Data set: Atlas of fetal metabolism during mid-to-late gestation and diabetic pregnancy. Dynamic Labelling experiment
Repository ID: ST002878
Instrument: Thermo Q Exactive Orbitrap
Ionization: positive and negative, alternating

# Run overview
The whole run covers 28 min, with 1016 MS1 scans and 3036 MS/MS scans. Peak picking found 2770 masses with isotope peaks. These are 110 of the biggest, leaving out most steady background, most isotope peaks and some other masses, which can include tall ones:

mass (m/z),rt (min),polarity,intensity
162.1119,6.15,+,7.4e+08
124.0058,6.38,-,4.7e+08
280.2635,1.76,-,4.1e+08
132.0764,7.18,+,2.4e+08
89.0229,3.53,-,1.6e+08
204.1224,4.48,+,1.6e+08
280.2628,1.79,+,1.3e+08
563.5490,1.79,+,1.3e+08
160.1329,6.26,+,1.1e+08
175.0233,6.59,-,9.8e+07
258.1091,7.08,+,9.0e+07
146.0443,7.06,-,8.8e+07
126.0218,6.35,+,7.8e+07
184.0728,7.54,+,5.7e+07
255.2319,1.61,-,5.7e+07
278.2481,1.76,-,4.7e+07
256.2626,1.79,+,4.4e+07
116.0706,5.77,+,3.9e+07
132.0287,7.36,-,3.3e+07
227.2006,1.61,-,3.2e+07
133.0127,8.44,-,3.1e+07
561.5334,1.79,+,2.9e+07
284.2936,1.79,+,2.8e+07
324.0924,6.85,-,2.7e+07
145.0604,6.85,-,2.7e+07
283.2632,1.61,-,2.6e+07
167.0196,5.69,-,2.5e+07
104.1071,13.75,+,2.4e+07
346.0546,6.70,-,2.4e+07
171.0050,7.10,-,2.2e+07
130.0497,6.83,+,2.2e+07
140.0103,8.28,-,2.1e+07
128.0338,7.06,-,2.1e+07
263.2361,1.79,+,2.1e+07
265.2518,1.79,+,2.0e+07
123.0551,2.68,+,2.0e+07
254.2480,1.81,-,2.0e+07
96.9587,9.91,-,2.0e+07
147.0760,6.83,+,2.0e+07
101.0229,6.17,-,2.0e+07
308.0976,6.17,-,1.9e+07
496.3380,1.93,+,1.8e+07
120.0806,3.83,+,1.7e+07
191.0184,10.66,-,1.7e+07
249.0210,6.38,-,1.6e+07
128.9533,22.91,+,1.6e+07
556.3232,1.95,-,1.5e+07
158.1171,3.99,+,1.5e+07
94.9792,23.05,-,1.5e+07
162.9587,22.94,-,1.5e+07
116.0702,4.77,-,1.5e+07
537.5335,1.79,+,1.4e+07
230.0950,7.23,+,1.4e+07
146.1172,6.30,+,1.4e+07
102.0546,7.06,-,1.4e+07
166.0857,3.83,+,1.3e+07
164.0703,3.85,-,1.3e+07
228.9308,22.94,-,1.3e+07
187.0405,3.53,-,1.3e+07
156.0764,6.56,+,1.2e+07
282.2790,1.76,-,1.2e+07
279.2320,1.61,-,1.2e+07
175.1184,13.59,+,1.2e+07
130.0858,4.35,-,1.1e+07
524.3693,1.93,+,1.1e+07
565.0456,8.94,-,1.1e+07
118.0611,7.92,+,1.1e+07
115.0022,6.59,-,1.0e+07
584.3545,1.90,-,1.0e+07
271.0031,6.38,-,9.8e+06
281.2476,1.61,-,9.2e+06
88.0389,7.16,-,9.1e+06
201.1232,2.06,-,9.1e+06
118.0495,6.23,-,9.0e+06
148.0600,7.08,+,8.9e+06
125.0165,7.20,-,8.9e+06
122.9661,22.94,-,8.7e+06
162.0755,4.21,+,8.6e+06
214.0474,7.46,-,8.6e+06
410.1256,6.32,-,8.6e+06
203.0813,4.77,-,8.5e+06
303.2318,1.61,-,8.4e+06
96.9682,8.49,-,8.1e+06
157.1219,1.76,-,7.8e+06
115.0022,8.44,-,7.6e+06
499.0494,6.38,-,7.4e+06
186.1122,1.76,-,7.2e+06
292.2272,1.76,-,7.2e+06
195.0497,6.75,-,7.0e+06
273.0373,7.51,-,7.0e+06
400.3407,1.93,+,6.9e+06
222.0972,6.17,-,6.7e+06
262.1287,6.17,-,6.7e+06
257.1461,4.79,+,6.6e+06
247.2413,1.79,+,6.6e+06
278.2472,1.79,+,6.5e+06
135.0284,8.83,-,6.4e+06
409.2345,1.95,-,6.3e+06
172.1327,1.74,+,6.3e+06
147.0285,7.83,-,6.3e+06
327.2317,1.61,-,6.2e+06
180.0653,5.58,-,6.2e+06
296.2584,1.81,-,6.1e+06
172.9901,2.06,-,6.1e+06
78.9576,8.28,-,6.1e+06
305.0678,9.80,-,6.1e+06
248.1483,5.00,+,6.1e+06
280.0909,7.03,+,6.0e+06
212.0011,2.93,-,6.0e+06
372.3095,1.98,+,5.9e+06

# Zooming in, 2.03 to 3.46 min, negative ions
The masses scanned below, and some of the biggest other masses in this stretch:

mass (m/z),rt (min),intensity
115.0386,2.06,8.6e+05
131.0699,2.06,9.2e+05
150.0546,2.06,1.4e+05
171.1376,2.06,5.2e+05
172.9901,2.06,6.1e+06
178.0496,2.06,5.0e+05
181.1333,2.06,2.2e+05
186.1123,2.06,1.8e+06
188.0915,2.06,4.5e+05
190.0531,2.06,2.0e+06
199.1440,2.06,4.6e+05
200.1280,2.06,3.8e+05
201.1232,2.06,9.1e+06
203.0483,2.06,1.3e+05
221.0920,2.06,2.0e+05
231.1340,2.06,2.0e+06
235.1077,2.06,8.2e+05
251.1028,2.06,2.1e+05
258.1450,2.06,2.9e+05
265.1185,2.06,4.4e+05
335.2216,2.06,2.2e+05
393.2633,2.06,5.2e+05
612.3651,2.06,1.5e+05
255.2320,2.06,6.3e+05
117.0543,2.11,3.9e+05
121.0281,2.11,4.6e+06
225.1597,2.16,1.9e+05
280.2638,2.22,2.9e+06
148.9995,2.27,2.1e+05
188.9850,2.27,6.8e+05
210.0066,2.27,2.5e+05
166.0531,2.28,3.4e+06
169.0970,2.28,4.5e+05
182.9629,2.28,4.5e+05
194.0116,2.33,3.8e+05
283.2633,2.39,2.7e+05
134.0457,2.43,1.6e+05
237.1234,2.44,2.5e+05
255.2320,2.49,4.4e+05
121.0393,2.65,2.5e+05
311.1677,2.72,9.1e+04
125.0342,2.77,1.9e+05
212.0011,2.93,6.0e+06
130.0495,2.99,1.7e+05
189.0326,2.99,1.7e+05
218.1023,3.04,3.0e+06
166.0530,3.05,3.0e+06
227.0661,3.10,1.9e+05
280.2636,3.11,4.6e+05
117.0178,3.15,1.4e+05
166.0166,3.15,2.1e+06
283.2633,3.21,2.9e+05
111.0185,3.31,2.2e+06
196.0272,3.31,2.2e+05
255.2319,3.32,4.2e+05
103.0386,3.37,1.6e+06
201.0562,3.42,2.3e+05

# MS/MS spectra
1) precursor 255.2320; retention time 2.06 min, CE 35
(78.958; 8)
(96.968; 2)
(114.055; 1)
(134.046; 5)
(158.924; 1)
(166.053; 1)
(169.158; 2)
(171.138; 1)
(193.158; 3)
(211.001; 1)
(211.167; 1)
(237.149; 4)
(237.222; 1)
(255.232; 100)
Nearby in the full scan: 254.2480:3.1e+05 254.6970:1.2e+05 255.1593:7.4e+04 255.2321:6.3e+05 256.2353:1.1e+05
Ion C16H31O2-, likely [M-H]- of C16H32O2; structure open.

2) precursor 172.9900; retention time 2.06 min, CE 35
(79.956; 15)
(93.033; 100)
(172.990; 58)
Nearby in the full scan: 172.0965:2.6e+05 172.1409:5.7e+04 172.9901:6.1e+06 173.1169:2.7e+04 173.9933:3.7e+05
Ion formula C6H5O4S-; adduct and structure open. A better scan would help confirm this. Some main peaks are unassigned, so the spectrum may be mixed.

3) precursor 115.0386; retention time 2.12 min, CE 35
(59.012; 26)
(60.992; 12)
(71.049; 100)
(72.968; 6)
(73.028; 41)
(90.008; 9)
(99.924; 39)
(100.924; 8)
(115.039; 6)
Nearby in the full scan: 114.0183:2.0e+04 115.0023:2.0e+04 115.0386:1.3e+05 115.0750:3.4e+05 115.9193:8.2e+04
Losses from the precursor: C2H2O to 73.028, CO2 to 71.049. No formula scored well. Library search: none. The spectrum may be mixed.

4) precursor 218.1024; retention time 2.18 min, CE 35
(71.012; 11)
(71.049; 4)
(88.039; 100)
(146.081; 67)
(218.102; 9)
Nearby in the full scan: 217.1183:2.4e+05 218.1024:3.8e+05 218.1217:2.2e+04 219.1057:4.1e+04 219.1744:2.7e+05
Ion formula C9H16NO5-; adduct and structure open.

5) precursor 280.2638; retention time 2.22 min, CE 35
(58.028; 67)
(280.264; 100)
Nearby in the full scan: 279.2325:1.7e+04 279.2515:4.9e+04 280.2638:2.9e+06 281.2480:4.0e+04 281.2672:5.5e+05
Ion formula C18H34NO-; adduct and structure open.

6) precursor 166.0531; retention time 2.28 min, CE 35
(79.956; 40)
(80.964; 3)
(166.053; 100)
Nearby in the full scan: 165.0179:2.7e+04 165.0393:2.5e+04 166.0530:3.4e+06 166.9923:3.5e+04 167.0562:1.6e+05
Reads as inorganic or metal-containing ion. A better scan would help confirm this.

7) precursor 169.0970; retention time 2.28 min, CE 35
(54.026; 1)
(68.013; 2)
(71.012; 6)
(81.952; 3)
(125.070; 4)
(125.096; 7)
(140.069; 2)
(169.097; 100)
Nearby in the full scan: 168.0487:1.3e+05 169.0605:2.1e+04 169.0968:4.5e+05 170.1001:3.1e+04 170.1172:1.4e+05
Best ion formula, uncertain: C8H13N2O2-. This spectrum alone may not be enough to confirm it.

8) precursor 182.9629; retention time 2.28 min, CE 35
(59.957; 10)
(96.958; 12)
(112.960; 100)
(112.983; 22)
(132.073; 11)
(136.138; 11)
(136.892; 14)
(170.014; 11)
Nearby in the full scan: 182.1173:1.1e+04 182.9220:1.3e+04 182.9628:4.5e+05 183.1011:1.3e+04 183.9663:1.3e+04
Reads as inorganic or metal-containing ion.

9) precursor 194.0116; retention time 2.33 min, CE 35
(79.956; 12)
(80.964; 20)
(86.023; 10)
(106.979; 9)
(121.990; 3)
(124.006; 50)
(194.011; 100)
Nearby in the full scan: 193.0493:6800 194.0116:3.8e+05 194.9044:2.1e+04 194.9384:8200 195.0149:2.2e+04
Ion C5H8NO5S-, likely [M-H]- of C5H9NO5S; structure open.

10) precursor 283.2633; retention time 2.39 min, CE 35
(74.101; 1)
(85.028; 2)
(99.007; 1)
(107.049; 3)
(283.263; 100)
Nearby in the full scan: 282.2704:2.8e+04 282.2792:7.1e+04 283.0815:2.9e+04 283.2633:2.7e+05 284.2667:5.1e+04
Ion formula C18H35O2-; adduct and structure open.

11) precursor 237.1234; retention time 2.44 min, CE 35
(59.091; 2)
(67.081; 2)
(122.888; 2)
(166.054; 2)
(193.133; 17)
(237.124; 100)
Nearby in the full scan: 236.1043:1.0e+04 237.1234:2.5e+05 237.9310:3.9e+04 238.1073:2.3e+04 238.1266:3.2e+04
Best ion formula, uncertain: C12H17N2O3-. A better scan would help confirm this.

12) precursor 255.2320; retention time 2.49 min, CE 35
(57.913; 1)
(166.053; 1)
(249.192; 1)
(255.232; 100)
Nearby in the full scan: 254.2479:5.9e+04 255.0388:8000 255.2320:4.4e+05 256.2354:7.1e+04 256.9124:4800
Ion formula C16H31O2-; adduct and structure open.

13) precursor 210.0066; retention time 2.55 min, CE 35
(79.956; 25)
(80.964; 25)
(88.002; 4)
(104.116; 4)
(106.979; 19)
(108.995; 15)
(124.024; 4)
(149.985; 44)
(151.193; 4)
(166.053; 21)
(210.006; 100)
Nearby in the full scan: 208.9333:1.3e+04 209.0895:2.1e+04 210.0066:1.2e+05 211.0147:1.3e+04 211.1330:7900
Best ion formula, uncertain: C5H8NO6S-. This spectrum alone may not be enough to confirm it. Some main peaks are unassigned, so the spectrum may be mixed.

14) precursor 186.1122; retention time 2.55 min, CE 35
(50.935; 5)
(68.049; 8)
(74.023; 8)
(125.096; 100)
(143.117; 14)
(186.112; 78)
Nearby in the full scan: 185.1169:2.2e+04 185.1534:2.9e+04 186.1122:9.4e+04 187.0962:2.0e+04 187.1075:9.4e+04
Ion formula C9H16NO3-; adduct and structure open. A better scan would help confirm this.

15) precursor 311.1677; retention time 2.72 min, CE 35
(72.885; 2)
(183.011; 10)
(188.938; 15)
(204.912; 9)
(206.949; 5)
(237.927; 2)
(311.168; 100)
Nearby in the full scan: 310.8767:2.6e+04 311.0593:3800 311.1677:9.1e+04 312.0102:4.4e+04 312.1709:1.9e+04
Best ion formula, uncertain: C17H27O3S-.

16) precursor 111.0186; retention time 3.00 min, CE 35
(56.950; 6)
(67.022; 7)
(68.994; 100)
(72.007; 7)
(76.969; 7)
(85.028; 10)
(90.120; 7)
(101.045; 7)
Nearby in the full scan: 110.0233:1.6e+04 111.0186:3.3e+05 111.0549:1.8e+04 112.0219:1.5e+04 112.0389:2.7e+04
Reads as inorganic or metal-containing ion. A better scan would help confirm this.

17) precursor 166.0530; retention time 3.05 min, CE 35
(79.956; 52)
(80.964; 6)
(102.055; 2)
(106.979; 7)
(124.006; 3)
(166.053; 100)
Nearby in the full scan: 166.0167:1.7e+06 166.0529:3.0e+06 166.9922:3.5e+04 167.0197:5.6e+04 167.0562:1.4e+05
Reads as inorganic or metal-containing ion. A better scan would help confirm this.

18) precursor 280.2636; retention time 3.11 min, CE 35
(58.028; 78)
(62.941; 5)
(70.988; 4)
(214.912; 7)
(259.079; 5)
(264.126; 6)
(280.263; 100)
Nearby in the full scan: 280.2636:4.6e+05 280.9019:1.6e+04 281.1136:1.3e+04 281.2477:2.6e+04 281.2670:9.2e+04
Best ion formula, uncertain: C18H34NO-.

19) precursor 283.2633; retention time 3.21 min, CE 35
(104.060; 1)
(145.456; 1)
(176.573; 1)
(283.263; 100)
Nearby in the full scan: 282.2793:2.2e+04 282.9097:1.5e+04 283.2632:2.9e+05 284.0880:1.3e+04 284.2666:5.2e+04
Best ion formula, uncertain: C18H35O2-. A better scan would help confirm this.

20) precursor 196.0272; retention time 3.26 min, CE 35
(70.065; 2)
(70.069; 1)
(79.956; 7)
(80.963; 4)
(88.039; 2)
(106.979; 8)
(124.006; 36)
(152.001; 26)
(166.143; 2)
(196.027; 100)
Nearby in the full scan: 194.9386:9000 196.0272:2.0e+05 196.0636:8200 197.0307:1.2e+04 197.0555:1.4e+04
Ion C5H10NO5S-, likely [M-H]- of C5H11NO5S; structure open.

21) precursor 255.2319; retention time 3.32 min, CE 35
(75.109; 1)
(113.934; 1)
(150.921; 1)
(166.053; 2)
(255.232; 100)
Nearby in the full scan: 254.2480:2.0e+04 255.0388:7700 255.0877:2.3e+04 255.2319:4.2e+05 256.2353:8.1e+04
Best ion formula, uncertain: C16H31O2-.

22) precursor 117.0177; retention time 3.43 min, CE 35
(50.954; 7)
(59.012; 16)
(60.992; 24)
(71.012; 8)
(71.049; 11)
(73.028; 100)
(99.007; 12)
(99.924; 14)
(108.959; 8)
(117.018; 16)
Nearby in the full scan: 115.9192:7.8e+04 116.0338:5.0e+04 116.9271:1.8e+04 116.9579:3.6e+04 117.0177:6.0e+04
Reads as inorganic or metal-containing ion. A better scan would help confirm this.

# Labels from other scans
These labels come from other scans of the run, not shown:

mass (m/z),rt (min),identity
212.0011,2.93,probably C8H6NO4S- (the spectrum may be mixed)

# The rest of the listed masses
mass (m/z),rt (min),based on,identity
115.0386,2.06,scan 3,unknown
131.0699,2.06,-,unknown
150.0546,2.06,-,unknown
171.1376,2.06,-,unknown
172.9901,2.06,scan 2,probably C6H5O4S- (the spectrum may be mixed)
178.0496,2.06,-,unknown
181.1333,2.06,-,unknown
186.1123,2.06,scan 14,probably C9H16NO3-
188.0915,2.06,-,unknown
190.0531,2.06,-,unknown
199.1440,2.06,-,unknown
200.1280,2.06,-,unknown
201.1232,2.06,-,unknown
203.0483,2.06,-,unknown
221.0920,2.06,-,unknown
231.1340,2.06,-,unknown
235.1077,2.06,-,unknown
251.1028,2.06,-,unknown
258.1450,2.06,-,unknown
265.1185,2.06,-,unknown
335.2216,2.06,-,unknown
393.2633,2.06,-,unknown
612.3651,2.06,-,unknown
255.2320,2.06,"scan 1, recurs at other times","probably C16H32O2 [M-H]- (perhaps background, or a peak's tail)"
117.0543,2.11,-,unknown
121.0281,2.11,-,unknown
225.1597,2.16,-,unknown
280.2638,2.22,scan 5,probably C18H34NO-
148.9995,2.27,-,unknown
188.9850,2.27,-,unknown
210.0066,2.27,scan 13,tentatively C5H8NO6S- (the spectrum may be mixed)
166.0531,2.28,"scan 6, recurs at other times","probably an inorganic or metal-containing ion (perhaps background, or a peak's tail)"
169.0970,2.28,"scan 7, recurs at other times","tentatively C8H13N2O2- (perhaps background, or a peak's tail)"
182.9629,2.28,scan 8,probably an inorganic or metal-containing ion
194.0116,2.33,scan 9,probably C5H9NO5S [M-H]-
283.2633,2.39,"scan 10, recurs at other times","probably C18H35O2- (perhaps background, or a peak's tail)"
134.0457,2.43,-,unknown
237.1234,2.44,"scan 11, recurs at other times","tentatively C12H17N2O3- (perhaps background, or a peak's tail)"
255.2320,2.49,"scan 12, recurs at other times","probably C16H31O2- (perhaps background, or a peak's tail)"
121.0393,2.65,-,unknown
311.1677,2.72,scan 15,tentatively C17H27O3S-
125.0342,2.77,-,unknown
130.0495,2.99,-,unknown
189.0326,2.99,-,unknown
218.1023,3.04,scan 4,probably C9H16NO5-
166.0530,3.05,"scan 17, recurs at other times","probably an inorganic or metal-containing ion (perhaps background, or a peak's tail)"
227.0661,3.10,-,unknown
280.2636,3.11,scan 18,tentatively C18H34NO-
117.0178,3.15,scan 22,probably an inorganic or metal-containing ion
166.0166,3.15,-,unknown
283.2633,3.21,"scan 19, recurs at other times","tentatively C18H35O2- (perhaps background, or a peak's tail)"
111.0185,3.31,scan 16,probably an inorganic or metal-containing ion
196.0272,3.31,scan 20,probably C5H11NO5S [M-H]-
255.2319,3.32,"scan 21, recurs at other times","tentatively C16H31O2- (perhaps background, or a peak's tail)"
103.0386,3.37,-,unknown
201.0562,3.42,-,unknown